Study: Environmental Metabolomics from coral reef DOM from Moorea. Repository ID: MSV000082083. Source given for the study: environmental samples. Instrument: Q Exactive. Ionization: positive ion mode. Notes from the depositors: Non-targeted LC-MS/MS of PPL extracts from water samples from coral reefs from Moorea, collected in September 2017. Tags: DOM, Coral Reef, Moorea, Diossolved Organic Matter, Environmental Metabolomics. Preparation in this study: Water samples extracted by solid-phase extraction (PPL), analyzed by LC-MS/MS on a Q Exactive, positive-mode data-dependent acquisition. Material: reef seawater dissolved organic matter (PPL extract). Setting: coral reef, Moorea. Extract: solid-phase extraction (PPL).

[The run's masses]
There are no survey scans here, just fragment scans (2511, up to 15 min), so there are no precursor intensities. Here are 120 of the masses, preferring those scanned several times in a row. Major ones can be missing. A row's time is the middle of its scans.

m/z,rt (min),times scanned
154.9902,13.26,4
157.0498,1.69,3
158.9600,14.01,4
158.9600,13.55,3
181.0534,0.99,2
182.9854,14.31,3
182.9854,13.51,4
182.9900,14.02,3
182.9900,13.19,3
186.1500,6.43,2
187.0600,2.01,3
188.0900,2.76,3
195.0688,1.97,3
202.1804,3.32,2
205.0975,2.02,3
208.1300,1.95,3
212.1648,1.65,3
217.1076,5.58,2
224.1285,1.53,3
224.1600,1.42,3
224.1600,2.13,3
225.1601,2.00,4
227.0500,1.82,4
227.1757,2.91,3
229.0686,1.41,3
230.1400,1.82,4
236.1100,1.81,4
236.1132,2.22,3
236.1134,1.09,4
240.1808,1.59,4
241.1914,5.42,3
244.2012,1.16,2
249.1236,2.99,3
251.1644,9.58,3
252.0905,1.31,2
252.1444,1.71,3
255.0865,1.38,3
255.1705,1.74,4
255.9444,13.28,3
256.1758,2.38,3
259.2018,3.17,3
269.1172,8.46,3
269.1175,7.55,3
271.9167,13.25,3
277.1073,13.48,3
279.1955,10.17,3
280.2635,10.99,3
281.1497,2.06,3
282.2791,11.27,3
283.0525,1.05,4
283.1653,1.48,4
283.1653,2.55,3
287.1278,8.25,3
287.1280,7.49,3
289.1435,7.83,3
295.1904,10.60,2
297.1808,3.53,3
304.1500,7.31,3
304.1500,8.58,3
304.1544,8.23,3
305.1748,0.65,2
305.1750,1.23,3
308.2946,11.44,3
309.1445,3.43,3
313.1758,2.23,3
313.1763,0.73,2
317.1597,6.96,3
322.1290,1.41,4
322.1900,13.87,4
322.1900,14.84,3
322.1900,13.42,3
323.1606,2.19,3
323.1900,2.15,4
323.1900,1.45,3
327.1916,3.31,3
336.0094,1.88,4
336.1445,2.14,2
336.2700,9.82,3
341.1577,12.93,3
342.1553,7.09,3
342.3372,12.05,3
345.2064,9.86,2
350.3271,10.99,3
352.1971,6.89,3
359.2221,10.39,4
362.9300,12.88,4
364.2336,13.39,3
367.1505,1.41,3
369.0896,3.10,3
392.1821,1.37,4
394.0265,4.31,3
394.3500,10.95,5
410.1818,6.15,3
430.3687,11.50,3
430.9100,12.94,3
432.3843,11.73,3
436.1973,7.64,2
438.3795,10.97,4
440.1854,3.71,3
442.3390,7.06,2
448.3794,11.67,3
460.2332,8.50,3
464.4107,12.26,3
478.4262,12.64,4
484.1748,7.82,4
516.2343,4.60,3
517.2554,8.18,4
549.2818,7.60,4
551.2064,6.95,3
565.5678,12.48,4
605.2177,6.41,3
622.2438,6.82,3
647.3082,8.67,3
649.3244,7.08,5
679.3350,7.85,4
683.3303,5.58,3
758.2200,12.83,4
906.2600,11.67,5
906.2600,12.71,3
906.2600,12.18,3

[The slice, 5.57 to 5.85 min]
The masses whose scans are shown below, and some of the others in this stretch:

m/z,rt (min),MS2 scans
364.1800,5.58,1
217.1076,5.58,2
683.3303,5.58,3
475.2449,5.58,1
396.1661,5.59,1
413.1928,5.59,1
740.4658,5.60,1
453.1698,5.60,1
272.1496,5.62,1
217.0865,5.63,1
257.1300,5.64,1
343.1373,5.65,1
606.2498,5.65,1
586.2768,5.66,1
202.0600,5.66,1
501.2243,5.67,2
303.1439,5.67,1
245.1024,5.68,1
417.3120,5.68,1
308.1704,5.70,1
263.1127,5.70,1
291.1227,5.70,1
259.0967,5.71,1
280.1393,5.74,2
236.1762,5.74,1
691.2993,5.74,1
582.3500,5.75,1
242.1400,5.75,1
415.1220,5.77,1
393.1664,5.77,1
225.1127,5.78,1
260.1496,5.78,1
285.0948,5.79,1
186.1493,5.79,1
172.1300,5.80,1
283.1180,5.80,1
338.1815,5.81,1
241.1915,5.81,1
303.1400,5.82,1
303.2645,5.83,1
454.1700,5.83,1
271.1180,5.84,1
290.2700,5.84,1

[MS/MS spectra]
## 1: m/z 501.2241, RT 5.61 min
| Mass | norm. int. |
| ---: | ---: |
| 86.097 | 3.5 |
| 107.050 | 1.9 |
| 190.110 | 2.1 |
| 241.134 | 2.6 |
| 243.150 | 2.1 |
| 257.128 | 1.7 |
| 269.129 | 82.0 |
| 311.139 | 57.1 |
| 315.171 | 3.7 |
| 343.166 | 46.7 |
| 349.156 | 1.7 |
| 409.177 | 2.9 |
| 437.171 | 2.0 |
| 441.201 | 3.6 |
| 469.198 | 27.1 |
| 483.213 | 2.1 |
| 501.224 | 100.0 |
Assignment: Ion C26H33N2O8+, likely [M+H]+ of C26H32N2O8; structure open.
Fragment ions:
501.224 = precursor
469.198 = C25H29N2O7+ loss of CH4O
441.201 = C24H29N2O6+ loss of C2H4O2
343.166 = C19H23N2O4+ loss of C7H10O4
315.171 = C18H23N2O3+ loss of C8H10O5
311.139 = C18H19N2O3+ loss of C8H14O5
269.129 = C16H17N2O2+
86.097 = C5H12N+

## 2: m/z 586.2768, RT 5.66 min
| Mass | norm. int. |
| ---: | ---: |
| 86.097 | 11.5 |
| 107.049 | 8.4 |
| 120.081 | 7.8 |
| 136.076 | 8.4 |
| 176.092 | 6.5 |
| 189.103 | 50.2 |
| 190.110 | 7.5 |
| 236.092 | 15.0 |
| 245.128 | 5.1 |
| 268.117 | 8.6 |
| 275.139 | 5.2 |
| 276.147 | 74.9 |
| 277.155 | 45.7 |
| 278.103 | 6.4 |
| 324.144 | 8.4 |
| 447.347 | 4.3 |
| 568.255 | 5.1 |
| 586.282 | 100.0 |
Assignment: Candidate ion formulas, none certain: C30H40N3O9+, score 0.21. By mass alone: 136.076 C8H10NO+, 120.081 C8H10N+, 107.049 C7H7O+, 86.097 C5H12N+.

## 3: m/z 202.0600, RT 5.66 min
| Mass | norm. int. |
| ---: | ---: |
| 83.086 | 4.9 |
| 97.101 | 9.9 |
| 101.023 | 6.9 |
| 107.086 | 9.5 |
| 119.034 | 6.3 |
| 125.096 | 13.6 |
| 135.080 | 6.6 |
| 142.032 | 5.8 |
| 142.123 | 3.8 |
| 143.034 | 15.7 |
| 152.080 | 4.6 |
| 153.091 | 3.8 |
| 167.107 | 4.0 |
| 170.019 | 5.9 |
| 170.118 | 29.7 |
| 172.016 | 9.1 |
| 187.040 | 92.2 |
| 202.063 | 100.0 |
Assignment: By mass alone: 143.034 C6H7O4+, 135.080 C9H11O+.

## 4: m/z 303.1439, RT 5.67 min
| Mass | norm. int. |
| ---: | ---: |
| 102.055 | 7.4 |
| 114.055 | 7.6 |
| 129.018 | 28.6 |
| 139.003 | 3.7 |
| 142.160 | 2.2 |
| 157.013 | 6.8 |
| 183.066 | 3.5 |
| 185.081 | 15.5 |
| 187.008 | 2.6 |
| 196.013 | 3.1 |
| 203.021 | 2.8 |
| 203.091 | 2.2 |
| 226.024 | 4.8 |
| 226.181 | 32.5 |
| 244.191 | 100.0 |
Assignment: The ion is C14H23O7+. A better scan would help confirm this. Some main peaks are unassigned, so the spectrum may be mixed.

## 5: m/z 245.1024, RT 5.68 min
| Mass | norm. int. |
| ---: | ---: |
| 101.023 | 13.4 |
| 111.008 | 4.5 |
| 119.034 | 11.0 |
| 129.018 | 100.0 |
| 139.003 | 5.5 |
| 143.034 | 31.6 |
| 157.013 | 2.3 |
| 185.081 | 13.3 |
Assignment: The ion is C11H17O6+.
Fragment ions:
185.081 = C9H13O4+ loss of C2H4O2
143.034 = C6H7O4+ loss of C5H10O2
129.018 = C5H5O4+ loss of C6H12O2
119.034 = C4H7O4+ loss of C7H10O2
111.008 = C5H3O3+ loss of C6H14O3
101.023 = C4H5O3+ loss of C7H12O3

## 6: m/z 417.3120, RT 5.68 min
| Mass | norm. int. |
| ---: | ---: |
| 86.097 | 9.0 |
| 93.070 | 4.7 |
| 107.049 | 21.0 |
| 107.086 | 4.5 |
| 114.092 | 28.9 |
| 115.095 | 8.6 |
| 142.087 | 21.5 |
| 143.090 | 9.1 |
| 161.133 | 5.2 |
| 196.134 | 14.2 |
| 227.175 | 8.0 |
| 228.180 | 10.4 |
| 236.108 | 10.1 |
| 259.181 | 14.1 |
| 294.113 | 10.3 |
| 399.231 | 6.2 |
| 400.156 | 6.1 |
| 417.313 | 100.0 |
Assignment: Ion C25H41N2O3+, likely [M+H]+ of C25H40N2O3; structure open. A better scan would help confirm this.
Fragment ions:
417.313 = precursor
259.181 = C16H23N2O+ loss of C9H18O2
227.175 = C12H23N2O2+ loss of C13H18O
196.134 = C11H18NO2+
161.133 = C12H17+
142.087 = C7H12NO2+
114.092 = C6H12NO+
107.086 = C8H11+
107.049 = C7H7O+
93.070 = C7H9+
86.097 = C5H12N+

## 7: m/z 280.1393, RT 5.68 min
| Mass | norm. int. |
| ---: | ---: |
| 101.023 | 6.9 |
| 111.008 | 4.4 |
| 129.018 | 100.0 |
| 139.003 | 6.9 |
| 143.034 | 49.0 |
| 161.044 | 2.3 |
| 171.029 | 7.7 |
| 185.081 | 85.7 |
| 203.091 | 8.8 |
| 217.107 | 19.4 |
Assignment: Ion C11H22NO7+, likely [M+NH4]+ of C11H18O7; structure open. Likely class: Carboxylic acids and derivatives.
Fragment ions:
217.107 = C10H17O5+ loss of CH5NO2
203.091 = C9H15O5+ loss of C2H7NO2
185.081 = C9H13O4+
143.034 = C6H7O4+
129.018 = C5H5O4+
111.008 = C5H3O3+
101.023 = C4H5O3+ loss of C7H17NO4
Candidates for C11H18O7 [M+NH4]+, with the chance of each:
7% CCCCOC(=O)CC(O)(CC(=O)OC)C(=O)O (in silico)
6% CCCCOC(=O)CC(O)(CC(=O)O)C(=O)OC (in silico)
87% something else

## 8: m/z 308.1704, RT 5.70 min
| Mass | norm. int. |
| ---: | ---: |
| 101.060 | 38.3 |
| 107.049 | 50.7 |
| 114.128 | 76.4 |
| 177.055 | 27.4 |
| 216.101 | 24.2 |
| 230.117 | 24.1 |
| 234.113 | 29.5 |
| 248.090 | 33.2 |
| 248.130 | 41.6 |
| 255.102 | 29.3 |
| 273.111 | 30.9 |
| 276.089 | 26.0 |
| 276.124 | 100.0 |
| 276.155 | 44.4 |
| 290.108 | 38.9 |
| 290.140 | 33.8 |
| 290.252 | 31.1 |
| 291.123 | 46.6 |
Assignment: The ion is C13H26NO7+. A better scan would help confirm this.

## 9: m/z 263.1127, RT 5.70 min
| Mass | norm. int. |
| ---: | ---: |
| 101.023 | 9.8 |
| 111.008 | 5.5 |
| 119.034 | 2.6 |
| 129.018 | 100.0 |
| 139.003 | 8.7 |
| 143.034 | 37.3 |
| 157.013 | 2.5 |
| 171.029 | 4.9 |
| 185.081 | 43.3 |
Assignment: Elutes with scan 7, and the two masses fit one molecule, C11H18O7, as [M+NH4]+ there and [M+H]+ here. The ion is then C11H19O7+.
Fragment ions:
185.081 = C9H13O4+ loss of C2H6O3
143.034 = C6H7O4+ loss of C5H12O3
129.018 = C5H5O4+ loss of C6H14O3
111.008 = C5H3O3+
101.023 = C4H5O3+ loss of C7H14O4
Candidates for C11H18O7 [M+H]+, with the chance of each:
5% CCCCOC(=O)CC(O)(CC(=O)OC)C(=O)O (in silico)
4% CCCCOC(=O)CC(O)(CC(=O)O)C(=O)OC (in silico)
3% CCCOC(=O)CC(O)(CC(=O)OC)C(=O)OC
88% something else

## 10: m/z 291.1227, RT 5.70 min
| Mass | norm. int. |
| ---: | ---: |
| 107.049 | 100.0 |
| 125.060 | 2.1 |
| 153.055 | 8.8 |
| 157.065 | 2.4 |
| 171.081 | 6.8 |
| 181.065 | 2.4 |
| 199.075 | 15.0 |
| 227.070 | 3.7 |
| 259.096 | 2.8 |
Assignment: The ion is C16H19O5+.
Fragment ions:
199.075 = C13H11O2+ loss of C3H8O3
171.081 = C12H11O+ loss of C4H8O4
153.055 = C8H9O3+ loss of C8H10O2
107.049 = C7H7O+ loss of C9H12O4

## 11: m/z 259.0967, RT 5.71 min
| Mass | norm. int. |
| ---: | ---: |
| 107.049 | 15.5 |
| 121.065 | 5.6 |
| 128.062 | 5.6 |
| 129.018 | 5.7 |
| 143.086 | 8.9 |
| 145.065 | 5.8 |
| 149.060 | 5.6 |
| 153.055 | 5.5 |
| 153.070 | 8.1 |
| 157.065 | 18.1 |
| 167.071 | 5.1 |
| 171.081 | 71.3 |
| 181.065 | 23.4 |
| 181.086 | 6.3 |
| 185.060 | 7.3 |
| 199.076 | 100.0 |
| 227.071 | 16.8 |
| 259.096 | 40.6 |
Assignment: The ion is C15H15O4+.
Fragment ions:
259.096 = precursor
227.071 = C14H11O3+ loss of CH4O
199.076 = C13H11O2+ loss of C2H4O2
185.060 = C12H9O2+ loss of C3H6O2
181.065 = C13H9O+ loss of C2H6O3
171.081 = C12H11O+ loss of C3H4O3
167.071 = C9H11O3+ loss of C6H4O
157.065 = C11H9O+ loss of C4H6O3
153.070 = C12H9+ loss of C3H6O4
153.055 = C8H9O3+ loss of C7H6O
149.060 = C9H9O2+ loss of C6H6O2
145.065 = C10H9O+ loss of C5H6O3
143.086 = C11H11+ loss of C4H4O4
129.018 = C5H5O4+ loss of C10H10
121.065 = C8H9O+ loss of C7H6O3
107.049 = C7H7O+ loss of C8H8O3

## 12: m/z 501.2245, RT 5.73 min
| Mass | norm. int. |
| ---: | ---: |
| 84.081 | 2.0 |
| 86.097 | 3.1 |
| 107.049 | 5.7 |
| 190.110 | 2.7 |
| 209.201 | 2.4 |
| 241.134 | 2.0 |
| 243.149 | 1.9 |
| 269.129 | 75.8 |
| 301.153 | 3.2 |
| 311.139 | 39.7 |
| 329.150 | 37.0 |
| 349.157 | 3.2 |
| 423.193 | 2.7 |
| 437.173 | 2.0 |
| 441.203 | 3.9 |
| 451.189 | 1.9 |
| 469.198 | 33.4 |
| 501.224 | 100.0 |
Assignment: The ion is C26H33N2O8+.
Fragment ions:
501.224 = precursor
469.198 = C25H29N2O7+ loss of CH4O
441.203 = C24H29N2O6+ loss of C2H4O2
329.150 = C18H21N2O4+ loss of C8H12O4
311.139 = C18H19N2O3+ loss of C8H14O5
269.129 = C16H17N2O2+
107.049 = C7H7O+
86.097 = C5H12N+

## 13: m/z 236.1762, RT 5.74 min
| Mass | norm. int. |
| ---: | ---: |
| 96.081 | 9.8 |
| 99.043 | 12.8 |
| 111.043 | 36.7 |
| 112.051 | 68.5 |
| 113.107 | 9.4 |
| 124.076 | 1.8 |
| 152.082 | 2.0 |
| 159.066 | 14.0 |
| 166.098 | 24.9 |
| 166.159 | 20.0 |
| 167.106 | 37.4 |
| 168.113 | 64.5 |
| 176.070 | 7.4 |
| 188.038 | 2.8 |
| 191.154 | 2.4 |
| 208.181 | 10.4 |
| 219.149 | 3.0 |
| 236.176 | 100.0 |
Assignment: Ion C13H22N3O+, likely [M+H]+ of C13H21N3O; structure open.
Fragment ions:
236.176 = precursor
219.149 = C13H19N2O+ loss of NH3
208.181 = C12H22N3+ loss of CO
168.113 = C8H14N3O+ loss of C5H8
167.106 = C8H13N3O+•
166.159 = C11H20N+ loss of C2H2N2O
166.098 = C8H12N3O+ loss of C5H10
113.107 = C6H13N2+ loss of C7H9NO
112.051 = C4H6N3O+ loss of C9H16
111.043 = C4H5N3O+•
96.081 = C6H10N+ loss of C7H12N2O

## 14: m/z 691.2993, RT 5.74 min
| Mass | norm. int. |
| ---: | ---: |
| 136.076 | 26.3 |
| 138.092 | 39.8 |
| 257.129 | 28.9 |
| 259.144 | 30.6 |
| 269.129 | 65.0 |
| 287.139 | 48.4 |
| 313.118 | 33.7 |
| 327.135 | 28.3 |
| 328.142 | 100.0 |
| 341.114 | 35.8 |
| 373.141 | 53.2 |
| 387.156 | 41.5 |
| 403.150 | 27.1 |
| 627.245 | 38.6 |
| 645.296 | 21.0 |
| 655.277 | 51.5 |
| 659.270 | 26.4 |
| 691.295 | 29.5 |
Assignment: Candidate ion formulas, none certain: C34H48N2O11P+, score 0.24. Neutral losses: 2 H2O to 655.277, CH2O2 to 645.296. By mass alone: 138.092 C8H12NO+, 136.076 C8H10NO+.

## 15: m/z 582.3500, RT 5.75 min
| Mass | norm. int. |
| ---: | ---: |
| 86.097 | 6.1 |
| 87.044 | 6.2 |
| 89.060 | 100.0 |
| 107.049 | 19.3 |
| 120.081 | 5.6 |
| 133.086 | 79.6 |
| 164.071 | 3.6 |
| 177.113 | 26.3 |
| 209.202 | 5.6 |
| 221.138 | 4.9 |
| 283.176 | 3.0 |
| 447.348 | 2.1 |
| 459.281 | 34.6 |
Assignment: Candidate ion formulas, none certain: C27H52NO12+, score 0.36. By mass alone: 133.086 C6H13O3+, 120.081 C8H10N+, 107.049 C7H7O+, 89.060 C4H9O2+, 87.044 C4H7O2+, 86.097 C5H12N+.

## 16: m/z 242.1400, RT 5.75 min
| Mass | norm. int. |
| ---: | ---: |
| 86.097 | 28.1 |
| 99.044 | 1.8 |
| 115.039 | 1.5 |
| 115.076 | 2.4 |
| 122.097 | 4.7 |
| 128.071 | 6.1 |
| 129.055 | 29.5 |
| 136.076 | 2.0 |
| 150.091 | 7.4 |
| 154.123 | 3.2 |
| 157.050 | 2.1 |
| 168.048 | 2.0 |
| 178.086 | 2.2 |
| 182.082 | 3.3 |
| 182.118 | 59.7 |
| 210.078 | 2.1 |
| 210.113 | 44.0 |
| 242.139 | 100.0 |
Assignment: Ion C12H20NO4+, likely [M+H]+ of C12H19NO4; structure open.
Fragment ions:
242.139 = precursor
210.113 = C11H16NO3+ loss of CH4O
182.118 = C10H16NO2+ loss of C2H4O2
182.082 = C9H12NO3+ loss of C3H8O
154.123 = C9H16NO+ loss of C3H4O3
150.091 = C9H12NO+ loss of C3H8O3
129.055 = C6H9O3+ loss of C6H11NO
128.071 = C6H10NO2+ loss of C6H10O2
122.097 = C8H12N+ loss of C4H8O4
115.076 = C6H11O2+ loss of C6H9NO2
86.097 = C5H12N+ loss of C7H8O4

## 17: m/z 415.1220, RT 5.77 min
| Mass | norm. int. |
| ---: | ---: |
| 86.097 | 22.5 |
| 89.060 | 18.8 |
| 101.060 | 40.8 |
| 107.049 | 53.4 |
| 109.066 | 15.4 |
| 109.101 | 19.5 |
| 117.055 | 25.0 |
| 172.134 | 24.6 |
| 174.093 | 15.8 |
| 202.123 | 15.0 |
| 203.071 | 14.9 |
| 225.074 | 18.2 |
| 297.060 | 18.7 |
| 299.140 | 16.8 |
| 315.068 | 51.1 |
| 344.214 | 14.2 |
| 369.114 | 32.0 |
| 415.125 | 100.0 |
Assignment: Candidate ion formulas, none certain: C22H21ClFN2O3+, score 0.09. By mass alone: 172.134 C9H18NO2+, 117.055 C5H9O3+, 109.101 C8H13+, 109.066 C7H9O+, 107.049 C7H7O+, 101.060 C5H9O2+, 89.060 C4H9O2+, 86.097 C5H12N+.

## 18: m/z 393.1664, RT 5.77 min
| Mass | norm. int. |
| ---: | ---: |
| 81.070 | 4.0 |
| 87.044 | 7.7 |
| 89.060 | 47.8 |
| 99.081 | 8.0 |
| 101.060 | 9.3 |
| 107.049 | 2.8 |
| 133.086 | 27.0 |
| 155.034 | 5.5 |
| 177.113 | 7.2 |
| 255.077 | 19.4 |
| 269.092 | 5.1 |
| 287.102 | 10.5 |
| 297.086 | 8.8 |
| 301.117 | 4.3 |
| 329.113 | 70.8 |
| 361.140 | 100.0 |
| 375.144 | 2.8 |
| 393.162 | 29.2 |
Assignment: Candidate ion formulas, none certain: C19H25N2O7+, score 0.31. Neutral losses: CH4O to 361.140. By mass alone: 155.034 C7H7O4+, 133.086 C6H13O3+, 101.060 C5H9O2+, 99.081 C6H11O+, 89.060 C4H9O2+, 87.044 C4H7O2+.

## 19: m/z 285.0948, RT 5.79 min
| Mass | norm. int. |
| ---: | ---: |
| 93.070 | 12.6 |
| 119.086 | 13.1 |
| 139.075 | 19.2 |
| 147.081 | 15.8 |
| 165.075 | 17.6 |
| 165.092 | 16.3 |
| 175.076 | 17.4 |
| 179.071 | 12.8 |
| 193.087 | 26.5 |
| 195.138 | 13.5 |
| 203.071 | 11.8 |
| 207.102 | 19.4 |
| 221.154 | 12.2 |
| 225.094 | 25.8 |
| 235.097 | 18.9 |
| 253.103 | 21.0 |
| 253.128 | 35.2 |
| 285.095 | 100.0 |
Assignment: Appears at about the same time as scan 7, and together they fit one molecule, C11H18O7, as [M+NH4]+ there and [M+Na]+ here. That would make the ion C11H18NaO7+.

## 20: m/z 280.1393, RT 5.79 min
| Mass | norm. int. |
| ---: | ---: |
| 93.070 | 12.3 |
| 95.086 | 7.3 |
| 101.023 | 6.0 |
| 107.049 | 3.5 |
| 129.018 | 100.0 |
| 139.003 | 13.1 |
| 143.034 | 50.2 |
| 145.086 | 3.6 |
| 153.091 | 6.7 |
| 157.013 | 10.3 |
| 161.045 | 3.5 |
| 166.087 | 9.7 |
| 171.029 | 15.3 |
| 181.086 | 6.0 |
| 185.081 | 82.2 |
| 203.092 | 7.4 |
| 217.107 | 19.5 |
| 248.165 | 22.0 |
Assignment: Comes out with scan 13, and together they fit one molecule, C13H21N3O, as [M+H]+ there and [M+2Na-H]+ here. Going by this scan only: Ion C11H22NO7+, likely [M+NH4]+ of C11H18O7; structure open.
Fragment ions:
217.107 = C10H17O5+ loss of CH5NO2
203.092 = C9H15O5+ loss of C2H7NO2
185.081 = C9H13O4+
181.086 = C10H13O3+
166.087 = C9H12NO2+
153.091 = C9H13O2+
143.034 = C6H7O4+
129.018 = C5H5O4+
101.023 = C4H5O3+ loss of C7H17NO4
95.086 = C7H11+ loss of C4H11NO7
93.070 = C7H9+
Candidates for C11H18O7 [M+NH4]+, with the chance of each:
7% CCCCOC(=O)CC(O)(CC(=O)OC)C(=O)O (in silico)
6% CCCCOC(=O)CC(O)(CC(=O)O)C(=O)OC (in silico)
87% something else

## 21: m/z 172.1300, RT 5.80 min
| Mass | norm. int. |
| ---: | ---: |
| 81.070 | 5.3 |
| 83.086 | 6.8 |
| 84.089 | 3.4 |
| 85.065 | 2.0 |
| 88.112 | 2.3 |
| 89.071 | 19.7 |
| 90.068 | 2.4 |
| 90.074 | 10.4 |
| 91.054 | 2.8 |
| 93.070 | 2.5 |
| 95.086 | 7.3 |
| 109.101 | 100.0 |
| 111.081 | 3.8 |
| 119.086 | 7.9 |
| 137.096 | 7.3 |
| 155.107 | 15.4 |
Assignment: Not annotated.

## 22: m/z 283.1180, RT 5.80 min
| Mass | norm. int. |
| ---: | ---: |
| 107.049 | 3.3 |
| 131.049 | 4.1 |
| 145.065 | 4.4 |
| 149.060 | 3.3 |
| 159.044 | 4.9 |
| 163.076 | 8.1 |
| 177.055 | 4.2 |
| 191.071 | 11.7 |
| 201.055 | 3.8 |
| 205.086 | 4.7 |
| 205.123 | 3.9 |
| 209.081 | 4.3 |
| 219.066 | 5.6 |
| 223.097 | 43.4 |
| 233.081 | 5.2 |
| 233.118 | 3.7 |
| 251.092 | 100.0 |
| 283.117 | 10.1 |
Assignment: Ion C14H19O6+, likely [M+H]+ of C14H18O6; structure open.
Fragment ions:
283.117 = precursor
251.092 = C13H15O5+ loss of CH4O
233.081 = C13H13O4+
223.097 = C12H15O4+ loss of C2H4O2
219.066 = C12H11O4+
209.081 = C11H13O4+ loss of C3H6O2
205.086 = C12H13O3+ loss of C2H6O3
191.071 = C11H11O3+ loss of C3H8O3
177.055 = C10H9O3+ loss of C4H10O3
163.076 = C10H11O2+ loss of C4H8O4
145.065 = C10H9O+ loss of C4H10O5
131.049 = C9H7O+ loss of C5H12O5

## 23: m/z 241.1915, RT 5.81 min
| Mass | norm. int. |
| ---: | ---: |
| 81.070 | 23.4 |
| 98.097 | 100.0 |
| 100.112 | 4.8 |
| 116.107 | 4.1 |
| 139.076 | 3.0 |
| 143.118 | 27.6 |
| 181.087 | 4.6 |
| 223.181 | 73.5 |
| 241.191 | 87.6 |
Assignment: The ion is C13H25N2O2+.
Fragment ions:
241.191 = precursor
223.181 = C13H23N2O+ loss of H2O
143.118 = C7H15N2O+ loss of C6H10O
116.107 = C6H14NO+ loss of C7H11NO
100.112 = C6H14N+ loss of C7H11NO2
98.097 = C6H12N+ loss of C7H13NO2
81.070 = C6H9+ loss of C7H16N2O2

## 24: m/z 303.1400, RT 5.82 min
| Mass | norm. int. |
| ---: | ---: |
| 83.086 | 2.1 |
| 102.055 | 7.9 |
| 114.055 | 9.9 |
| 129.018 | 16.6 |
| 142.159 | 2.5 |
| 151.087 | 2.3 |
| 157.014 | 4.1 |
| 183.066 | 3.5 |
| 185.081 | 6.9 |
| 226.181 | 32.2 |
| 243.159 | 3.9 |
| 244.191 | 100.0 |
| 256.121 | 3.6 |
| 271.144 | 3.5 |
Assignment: By mass alone: 102.055 C4H8NO2+.

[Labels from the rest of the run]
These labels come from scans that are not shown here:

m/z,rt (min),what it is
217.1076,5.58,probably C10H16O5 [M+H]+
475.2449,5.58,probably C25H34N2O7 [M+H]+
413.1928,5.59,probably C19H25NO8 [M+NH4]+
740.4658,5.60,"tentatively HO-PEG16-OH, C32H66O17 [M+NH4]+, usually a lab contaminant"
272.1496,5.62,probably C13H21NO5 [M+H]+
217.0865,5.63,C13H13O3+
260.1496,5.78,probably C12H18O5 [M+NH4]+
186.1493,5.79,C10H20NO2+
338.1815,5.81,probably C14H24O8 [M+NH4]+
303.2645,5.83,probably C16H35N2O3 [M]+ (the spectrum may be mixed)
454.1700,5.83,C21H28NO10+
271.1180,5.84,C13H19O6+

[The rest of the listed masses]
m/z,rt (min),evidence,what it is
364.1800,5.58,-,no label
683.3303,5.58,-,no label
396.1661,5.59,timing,probably [M+H]+ of the molecule that gives 413.1928 (C19H25NO8)
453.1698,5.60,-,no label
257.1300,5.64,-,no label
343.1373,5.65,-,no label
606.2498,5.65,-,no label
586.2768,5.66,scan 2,no label
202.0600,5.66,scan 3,no label
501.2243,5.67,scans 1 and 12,probably C26H32N2O8 [M+H]+
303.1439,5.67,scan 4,probably C14H23O7+ (the spectrum may be mixed)
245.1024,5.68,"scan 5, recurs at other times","C11H17O6+ (perhaps background, or a peak's tail)"
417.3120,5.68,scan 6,probably C25H40N2O3 [M+H]+
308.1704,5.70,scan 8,probably C13H26NO7+
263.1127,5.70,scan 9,probably C11H18O7 [M+H]+
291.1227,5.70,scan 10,C16H19O5+
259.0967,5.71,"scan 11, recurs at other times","C15H15O4+ (perhaps background, or a peak's tail)"
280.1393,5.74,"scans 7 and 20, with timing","probably C11H18O7 [M+NH4]+, though it may just be [M+2Na-H]+ of the molecule that gives 236.1762 (C13H21N3O)"
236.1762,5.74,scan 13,probably C13H21N3O [M+H]+
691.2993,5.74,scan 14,no label
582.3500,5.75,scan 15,no label
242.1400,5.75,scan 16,probably C12H19NO4 [M+H]+
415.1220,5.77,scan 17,no label
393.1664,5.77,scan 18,no label
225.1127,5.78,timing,probably [M+H-H2O]+ of the molecule that gives 260.1496 (C12H18O5)
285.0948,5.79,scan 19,probably C11H18NaO7+
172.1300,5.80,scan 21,no label
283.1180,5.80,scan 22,probably C14H18O6 [M+H]+
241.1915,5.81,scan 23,C13H25N2O2+
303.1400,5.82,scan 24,no label
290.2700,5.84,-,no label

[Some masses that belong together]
- At 5.59 min, 2 masses probably come from one molecule, C19H25NO8: 413.1928 [M+NH4]+ and 396.1661 [M+H]+.
- At 5.78 min, 2 masses probably come from one molecule, C12H18O5: 260.1496 [M+NH4]+ and 225.1127 [M+H-H2O]+.